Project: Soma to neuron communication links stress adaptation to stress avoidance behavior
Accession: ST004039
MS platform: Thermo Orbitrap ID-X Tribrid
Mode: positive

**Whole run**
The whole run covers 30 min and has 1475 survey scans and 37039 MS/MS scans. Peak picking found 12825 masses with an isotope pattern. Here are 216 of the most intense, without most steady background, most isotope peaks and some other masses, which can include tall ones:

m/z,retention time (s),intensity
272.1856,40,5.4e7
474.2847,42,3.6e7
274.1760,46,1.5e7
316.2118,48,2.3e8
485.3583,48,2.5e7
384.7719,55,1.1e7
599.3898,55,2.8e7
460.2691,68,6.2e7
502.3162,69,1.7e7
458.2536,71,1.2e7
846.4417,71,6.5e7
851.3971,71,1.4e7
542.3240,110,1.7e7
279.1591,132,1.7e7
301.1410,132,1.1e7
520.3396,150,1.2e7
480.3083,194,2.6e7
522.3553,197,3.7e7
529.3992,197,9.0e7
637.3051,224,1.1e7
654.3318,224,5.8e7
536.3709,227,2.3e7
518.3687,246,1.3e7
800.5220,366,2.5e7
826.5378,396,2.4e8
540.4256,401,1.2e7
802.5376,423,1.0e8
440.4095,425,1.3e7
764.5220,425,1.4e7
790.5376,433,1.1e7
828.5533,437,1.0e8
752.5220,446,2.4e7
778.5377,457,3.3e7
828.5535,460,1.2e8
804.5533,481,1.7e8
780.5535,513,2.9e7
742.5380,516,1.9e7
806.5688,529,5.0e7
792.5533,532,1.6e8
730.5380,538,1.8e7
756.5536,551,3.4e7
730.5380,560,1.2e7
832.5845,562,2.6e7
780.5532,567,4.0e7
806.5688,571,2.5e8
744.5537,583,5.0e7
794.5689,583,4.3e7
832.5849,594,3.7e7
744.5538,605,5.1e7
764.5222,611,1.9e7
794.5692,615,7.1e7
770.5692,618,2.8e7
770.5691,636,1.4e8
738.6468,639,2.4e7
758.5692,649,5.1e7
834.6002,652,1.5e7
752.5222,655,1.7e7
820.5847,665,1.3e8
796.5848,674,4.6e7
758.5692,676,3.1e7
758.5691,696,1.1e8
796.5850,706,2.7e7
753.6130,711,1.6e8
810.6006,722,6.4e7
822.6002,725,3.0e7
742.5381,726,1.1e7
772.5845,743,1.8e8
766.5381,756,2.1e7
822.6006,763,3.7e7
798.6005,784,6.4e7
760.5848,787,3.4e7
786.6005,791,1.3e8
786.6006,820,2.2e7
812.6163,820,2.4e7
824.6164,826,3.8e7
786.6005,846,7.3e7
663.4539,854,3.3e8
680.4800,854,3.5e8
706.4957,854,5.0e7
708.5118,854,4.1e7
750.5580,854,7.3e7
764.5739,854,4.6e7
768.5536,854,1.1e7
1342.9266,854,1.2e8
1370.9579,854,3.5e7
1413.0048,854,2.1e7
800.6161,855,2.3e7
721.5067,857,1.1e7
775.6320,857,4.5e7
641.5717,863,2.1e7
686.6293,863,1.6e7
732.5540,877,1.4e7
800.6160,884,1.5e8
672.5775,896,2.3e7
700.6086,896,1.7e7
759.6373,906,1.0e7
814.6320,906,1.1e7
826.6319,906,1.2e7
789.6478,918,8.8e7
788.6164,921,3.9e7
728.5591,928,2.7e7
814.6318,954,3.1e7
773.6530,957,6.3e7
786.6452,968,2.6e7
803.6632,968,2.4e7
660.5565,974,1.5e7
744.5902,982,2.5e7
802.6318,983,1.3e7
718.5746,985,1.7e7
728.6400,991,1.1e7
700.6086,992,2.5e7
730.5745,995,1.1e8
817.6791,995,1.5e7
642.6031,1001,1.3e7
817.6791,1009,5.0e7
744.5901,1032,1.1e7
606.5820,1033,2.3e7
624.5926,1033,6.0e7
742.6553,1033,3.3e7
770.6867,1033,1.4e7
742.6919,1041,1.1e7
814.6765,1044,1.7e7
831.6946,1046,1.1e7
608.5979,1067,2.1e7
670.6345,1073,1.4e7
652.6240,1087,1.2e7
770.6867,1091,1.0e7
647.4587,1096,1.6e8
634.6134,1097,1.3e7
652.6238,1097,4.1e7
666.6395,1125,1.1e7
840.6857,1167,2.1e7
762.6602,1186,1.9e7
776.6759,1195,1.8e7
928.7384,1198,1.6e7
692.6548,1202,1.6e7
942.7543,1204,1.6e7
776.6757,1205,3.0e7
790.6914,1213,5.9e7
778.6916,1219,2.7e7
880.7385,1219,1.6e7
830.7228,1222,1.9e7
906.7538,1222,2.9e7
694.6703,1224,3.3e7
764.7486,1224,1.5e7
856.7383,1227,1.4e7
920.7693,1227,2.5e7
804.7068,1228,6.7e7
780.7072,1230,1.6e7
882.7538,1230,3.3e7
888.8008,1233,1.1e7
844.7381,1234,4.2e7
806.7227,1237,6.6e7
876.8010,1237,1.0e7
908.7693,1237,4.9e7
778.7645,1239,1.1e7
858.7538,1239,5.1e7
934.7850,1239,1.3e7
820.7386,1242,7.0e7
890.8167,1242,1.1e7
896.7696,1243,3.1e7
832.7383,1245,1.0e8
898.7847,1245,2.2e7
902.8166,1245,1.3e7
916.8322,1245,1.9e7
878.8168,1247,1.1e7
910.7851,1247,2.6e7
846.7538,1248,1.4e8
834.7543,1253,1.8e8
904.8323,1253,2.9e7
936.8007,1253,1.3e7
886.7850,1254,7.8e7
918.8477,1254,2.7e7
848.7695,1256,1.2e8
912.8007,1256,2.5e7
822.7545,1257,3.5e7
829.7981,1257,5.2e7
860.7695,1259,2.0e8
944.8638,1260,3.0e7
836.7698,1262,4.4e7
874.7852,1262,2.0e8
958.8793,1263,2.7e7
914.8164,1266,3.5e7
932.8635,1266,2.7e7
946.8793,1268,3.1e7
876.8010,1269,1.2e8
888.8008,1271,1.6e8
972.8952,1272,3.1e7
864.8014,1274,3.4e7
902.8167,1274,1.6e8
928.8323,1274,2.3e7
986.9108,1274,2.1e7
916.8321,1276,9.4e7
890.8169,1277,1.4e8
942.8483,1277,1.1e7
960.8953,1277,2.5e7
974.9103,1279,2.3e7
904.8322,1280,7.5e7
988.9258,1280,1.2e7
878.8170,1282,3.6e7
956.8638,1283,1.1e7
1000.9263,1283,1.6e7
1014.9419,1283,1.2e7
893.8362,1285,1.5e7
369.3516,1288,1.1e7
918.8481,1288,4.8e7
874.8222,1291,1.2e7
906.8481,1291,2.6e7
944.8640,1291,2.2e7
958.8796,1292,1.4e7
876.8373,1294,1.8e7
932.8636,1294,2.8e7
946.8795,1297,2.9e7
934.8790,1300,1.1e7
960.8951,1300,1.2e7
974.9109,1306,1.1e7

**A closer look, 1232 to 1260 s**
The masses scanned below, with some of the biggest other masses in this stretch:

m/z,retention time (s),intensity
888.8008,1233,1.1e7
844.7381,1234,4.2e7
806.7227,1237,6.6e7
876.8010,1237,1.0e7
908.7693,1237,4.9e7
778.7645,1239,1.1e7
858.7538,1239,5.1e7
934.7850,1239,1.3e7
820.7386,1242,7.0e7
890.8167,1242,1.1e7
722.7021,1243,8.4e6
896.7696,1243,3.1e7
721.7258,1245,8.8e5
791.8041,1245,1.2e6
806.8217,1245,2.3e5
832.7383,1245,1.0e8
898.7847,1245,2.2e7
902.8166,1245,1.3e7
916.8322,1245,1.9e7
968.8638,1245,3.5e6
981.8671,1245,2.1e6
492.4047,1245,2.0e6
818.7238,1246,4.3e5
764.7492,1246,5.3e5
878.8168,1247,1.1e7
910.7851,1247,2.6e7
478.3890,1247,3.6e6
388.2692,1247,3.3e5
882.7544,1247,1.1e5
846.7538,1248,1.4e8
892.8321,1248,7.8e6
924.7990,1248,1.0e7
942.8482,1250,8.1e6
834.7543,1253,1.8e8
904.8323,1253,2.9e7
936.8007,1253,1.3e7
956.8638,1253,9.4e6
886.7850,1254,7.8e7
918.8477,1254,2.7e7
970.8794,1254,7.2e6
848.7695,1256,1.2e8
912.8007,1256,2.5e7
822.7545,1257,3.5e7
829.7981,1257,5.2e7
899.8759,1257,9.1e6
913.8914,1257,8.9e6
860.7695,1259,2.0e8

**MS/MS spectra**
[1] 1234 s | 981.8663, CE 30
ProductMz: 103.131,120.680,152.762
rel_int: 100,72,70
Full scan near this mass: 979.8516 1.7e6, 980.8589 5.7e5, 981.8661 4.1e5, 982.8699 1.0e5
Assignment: Ion formula probably C63H114NO6+. What was isolated is the M+1 isotope of that ion.

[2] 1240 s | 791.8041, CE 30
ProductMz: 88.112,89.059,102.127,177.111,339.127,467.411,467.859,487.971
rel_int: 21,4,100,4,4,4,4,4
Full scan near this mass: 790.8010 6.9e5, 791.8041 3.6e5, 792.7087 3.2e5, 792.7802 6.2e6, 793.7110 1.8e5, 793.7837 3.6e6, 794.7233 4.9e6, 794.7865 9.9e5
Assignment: Fragments with one fitting formula: 102.127 C6H16N+, 88.112 C5H14N+. No confident formula. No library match.

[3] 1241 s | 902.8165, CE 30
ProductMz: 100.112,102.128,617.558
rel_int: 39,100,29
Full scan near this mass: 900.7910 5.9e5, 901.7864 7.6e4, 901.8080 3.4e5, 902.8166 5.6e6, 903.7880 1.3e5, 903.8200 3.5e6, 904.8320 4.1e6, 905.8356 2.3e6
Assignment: Ion formula C57H108NO6+; adduct and structure open. Estimated probability 0.95. Class: Glycerolipids.

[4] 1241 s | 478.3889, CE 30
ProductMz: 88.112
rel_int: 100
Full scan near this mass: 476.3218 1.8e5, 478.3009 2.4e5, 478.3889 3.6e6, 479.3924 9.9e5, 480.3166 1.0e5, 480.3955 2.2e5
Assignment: Ion formula C29H52NO4+; adduct and structure open. Estimated probability 0.97.
Assigned peaks:
- 88.112: C5H14N+

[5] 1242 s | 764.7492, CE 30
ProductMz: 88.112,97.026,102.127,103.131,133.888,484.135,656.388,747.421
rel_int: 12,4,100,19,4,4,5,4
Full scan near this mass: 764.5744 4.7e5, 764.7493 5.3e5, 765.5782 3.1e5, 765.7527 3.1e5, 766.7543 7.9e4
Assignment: Ion formula probably C49H98NO4+. A better scan would help confirm this. Estimated probability 0.70.

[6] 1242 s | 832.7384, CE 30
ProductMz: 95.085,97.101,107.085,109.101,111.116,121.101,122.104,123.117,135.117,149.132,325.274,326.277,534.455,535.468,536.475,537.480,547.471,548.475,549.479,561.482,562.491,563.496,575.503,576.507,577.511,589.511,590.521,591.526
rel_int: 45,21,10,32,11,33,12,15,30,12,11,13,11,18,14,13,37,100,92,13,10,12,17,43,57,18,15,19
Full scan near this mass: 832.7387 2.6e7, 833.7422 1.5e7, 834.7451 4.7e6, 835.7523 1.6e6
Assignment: Level 3: TG 49:3 | C52H94O6 | [M+NH4]+. Sum composition; the individual chains are not resolved.
Assigned peaks:
- 575.503: C37H67O4+
- 547.471: C35H63O4+
- 149.132: C11H17+
- 135.117: C10H15+
- 123.117: C9H15+
- 121.101: C9H13+
- 111.116: C8H15+
- 109.101: C8H13+
- 107.085: C8H11+
- 97.101: C7H13+
- 95.085: C7H11+

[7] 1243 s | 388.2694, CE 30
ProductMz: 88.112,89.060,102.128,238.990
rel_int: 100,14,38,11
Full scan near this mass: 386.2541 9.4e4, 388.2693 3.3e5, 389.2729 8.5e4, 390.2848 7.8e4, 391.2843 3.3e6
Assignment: Ion formula probably C20H38NO6+. A better scan would help confirm this. Estimated probability 0.88.
Assigned peaks:
- 102.128: C6H16N+
- 89.060: C4H9O2+
- 88.112: C5H14N+

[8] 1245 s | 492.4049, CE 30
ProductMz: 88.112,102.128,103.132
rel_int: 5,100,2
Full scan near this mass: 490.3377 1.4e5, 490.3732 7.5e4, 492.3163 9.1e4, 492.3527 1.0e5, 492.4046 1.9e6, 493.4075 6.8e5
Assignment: Ion formula probably C30H54NO4+. Estimated probability 0.65.
Assigned peaks:
- 102.128: C6H16N+
- 88.112: C5H14N+

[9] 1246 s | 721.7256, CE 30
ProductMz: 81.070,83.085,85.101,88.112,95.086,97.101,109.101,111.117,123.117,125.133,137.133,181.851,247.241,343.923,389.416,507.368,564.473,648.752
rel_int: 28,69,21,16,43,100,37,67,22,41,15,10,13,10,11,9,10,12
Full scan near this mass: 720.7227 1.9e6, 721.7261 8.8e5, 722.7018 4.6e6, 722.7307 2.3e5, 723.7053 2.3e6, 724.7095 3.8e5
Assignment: Likely formula C47H90O3 ([M+NH4]+, ion C47H94NO3+). What was isolated is the M+1 isotope of that ion. Estimated probability 0.73.

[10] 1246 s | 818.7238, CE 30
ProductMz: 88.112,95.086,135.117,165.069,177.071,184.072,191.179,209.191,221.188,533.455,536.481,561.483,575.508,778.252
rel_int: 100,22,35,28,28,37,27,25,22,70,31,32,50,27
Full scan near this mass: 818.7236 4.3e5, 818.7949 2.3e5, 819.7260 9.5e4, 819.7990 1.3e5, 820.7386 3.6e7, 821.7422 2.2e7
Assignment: Fragments with one fitting formula: 135.117 C10H15+, 95.086 C7H11+, 88.112 C5H14N+. No confident formula. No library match.

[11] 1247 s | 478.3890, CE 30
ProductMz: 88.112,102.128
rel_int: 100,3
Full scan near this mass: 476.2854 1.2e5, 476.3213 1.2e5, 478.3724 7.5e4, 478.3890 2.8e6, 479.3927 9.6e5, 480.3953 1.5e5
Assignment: Ion formula C29H52NO4+; adduct and structure open. Estimated probability 0.92. Class: Steroids and steroid derivatives.
Assigned peaks:
- 88.112: C5H14N+

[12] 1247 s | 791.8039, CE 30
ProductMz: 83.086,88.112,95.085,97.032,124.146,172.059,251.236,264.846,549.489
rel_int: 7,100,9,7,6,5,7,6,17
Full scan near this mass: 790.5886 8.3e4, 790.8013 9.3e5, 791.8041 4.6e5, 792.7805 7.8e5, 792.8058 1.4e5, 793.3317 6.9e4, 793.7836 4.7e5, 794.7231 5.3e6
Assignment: Fragments with one fitting formula: 95.085 C7H11+, 88.112 C5H14N+. No confident formula. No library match.

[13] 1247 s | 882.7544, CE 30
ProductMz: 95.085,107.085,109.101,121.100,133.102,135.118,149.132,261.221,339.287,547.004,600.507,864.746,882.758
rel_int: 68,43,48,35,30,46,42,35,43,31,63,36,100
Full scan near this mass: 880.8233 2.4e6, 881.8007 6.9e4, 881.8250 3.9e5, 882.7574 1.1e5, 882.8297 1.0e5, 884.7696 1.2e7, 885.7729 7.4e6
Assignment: Ion formula probably C56H100NO6+.
Assigned peaks:
- 882.758: C56H100NO6+ precursor
- 261.221: C18H29O+
- 149.132: C11H17+
- 133.102: C10H13+
- 121.100: C9H13+
- 109.101: C8H13+
- 107.085: C8H11+
- 95.085: C7H11+

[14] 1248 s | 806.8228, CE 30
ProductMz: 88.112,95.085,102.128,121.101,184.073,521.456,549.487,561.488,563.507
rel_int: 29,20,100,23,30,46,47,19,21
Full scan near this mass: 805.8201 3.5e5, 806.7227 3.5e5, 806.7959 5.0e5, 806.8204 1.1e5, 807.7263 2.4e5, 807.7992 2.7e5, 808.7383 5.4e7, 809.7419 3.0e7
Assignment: Fragments with one fitting formula: 121.101 C9H13+, 102.128 C6H16N+, 95.085 C7H11+, 88.112 C5H14N+. No confident formula. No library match. The spectrum may be mixed.

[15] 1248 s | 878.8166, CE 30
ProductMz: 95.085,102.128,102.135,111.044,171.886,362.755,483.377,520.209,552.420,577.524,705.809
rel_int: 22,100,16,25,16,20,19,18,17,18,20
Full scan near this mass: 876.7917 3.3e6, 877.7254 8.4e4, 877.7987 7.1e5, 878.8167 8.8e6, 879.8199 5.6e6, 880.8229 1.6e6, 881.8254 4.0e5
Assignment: Ion formula probably C55H108NO6+. Estimated probability 0.88. Class: Glycerolipids.
Assigned peaks:
- 111.044: C6H7O2+
- 95.085: C7H11+

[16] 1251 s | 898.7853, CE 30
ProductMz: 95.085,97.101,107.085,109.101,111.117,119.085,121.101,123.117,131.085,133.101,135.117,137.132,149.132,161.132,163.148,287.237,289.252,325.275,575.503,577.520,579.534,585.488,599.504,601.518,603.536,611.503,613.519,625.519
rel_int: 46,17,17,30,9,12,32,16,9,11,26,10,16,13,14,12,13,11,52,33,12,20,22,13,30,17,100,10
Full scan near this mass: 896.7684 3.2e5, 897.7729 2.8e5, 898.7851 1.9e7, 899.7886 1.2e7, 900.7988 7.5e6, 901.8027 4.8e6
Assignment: [M+NH4]+ of TG 54:5, C57H100O6 (rule-based lipid annotation). Sum composition; the individual chains are not resolved.
Assigned peaks:
- 625.519: C41H69O4+
- 613.519: C40H69O4+
- 611.503: C40H67O4+
- 601.518: C39H69O4+
- 599.504: C39H67O4+
- 585.488: C38H65O4+
- 579.534: C37H71O4+
- 577.520: C37H69O4+
- 575.503: C37H67O4+
- 289.252: C20H33O+
- 287.237: C20H31O+
- 163.148: C12H19+
- 161.132: C12H17+
- 149.132: C11H17+
- 137.132: C10H17+
- 135.117: C10H15+
- 133.101: C10H13+
- 131.085: C10H11+
- 123.117: C9H15+
- 121.101: C9H13+
- 119.085: C9H11+
- 111.117: C8H15+
- 109.101: C8H13+
- 107.085: C8H11+
- 97.101: C7H13+
- 95.085: C7H11+

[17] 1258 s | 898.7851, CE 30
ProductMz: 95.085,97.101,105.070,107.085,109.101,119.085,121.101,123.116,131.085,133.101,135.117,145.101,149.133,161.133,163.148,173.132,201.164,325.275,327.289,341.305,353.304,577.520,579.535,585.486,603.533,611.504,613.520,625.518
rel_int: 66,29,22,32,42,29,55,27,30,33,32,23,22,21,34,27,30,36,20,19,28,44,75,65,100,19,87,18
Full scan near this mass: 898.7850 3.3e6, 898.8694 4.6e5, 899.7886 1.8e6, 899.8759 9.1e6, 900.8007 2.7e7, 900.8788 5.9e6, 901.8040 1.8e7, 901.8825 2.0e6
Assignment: Ion formula C57H104NO6+; adduct and structure open. Estimated probability 0.99. Class: Glycerolipids.
Assigned peaks:
- 625.518: C41H69O4+
- 611.504: C40H67O4+
- 603.533: C39H71O4+
- 585.486: C38H65O4+
- 579.535: C37H71O4+
- 577.520: C40H67NO+•
- 353.304: C22H41O3+
- 341.305: C21H41O3+
- 327.289: C20H39O3+
- 325.275: C23H35N+•
- 201.164: C15H21+
- 173.132: C13H17+
- 163.148: C12H19+
- 161.133: C12H17+
- 149.133: C11H17+
- 145.101: C11H13+
- 135.117: C10H15+
- 133.101: C10H13+
- 131.085: C10H11+
- 123.116: C9H15+
- 121.101: C9H13+
- 119.085: C9H11+
- 109.101: C8H13+
- 107.085: C8H11+
- 105.070: C8H9+
- 97.101: C7H13+
- 95.085: C7H11+

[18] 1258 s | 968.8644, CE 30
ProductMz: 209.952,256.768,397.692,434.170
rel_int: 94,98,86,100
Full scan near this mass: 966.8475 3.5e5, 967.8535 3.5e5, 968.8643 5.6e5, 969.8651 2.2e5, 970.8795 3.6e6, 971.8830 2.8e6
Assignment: Ion formula probably C62H114NO6+. Some main peaks are unassigned, so the spectrum may be mixed.

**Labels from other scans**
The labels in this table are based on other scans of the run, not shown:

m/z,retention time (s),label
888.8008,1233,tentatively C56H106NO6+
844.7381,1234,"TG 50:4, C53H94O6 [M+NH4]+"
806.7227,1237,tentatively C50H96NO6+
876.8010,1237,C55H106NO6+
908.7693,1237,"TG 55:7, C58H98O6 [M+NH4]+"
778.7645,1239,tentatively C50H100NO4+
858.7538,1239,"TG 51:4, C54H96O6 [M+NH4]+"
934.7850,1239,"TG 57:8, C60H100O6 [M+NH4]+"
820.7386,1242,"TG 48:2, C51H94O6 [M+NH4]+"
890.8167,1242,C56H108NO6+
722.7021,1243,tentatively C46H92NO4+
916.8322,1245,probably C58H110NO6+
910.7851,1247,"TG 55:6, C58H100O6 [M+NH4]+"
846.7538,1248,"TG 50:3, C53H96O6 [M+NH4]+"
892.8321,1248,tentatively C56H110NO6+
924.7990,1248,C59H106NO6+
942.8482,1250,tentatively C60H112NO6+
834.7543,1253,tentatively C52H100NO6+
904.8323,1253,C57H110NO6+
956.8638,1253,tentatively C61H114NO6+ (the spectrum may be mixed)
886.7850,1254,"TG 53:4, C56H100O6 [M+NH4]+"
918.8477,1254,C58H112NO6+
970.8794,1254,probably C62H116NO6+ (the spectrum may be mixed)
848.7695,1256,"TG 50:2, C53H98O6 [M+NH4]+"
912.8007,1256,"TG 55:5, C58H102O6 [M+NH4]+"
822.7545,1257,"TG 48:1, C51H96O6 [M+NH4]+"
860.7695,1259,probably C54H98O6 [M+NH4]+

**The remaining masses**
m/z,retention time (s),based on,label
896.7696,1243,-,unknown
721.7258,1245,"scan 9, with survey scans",probably an isotope peak of 720.7229
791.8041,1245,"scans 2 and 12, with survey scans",probably an isotope peak of 790.8010
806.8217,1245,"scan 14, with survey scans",probably an isotope peak of 804.8167
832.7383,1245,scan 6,"TG 49:3, C52H94O6 [M+NH4]+"
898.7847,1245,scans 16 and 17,"TG 54:5, C57H100O6 [M+NH4]+"
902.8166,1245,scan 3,C57H108NO6+
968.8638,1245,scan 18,tentatively C62H114NO6+ (the spectrum may be mixed)
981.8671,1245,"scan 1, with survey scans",probably an isotope peak of 980.8636
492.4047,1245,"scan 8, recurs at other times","tentatively C30H54NO4+ (perhaps background, or a peak's tail)"
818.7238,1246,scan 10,unknown
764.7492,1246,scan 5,tentatively C49H98NO4+
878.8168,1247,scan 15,tentatively C55H108NO6+
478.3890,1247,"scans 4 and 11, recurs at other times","C29H52NO4+ (perhaps background, or a peak's tail)"
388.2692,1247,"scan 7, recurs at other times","tentatively C20H38NO6+ (perhaps background, or a peak's tail)"
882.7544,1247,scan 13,tentatively C56H100NO6+
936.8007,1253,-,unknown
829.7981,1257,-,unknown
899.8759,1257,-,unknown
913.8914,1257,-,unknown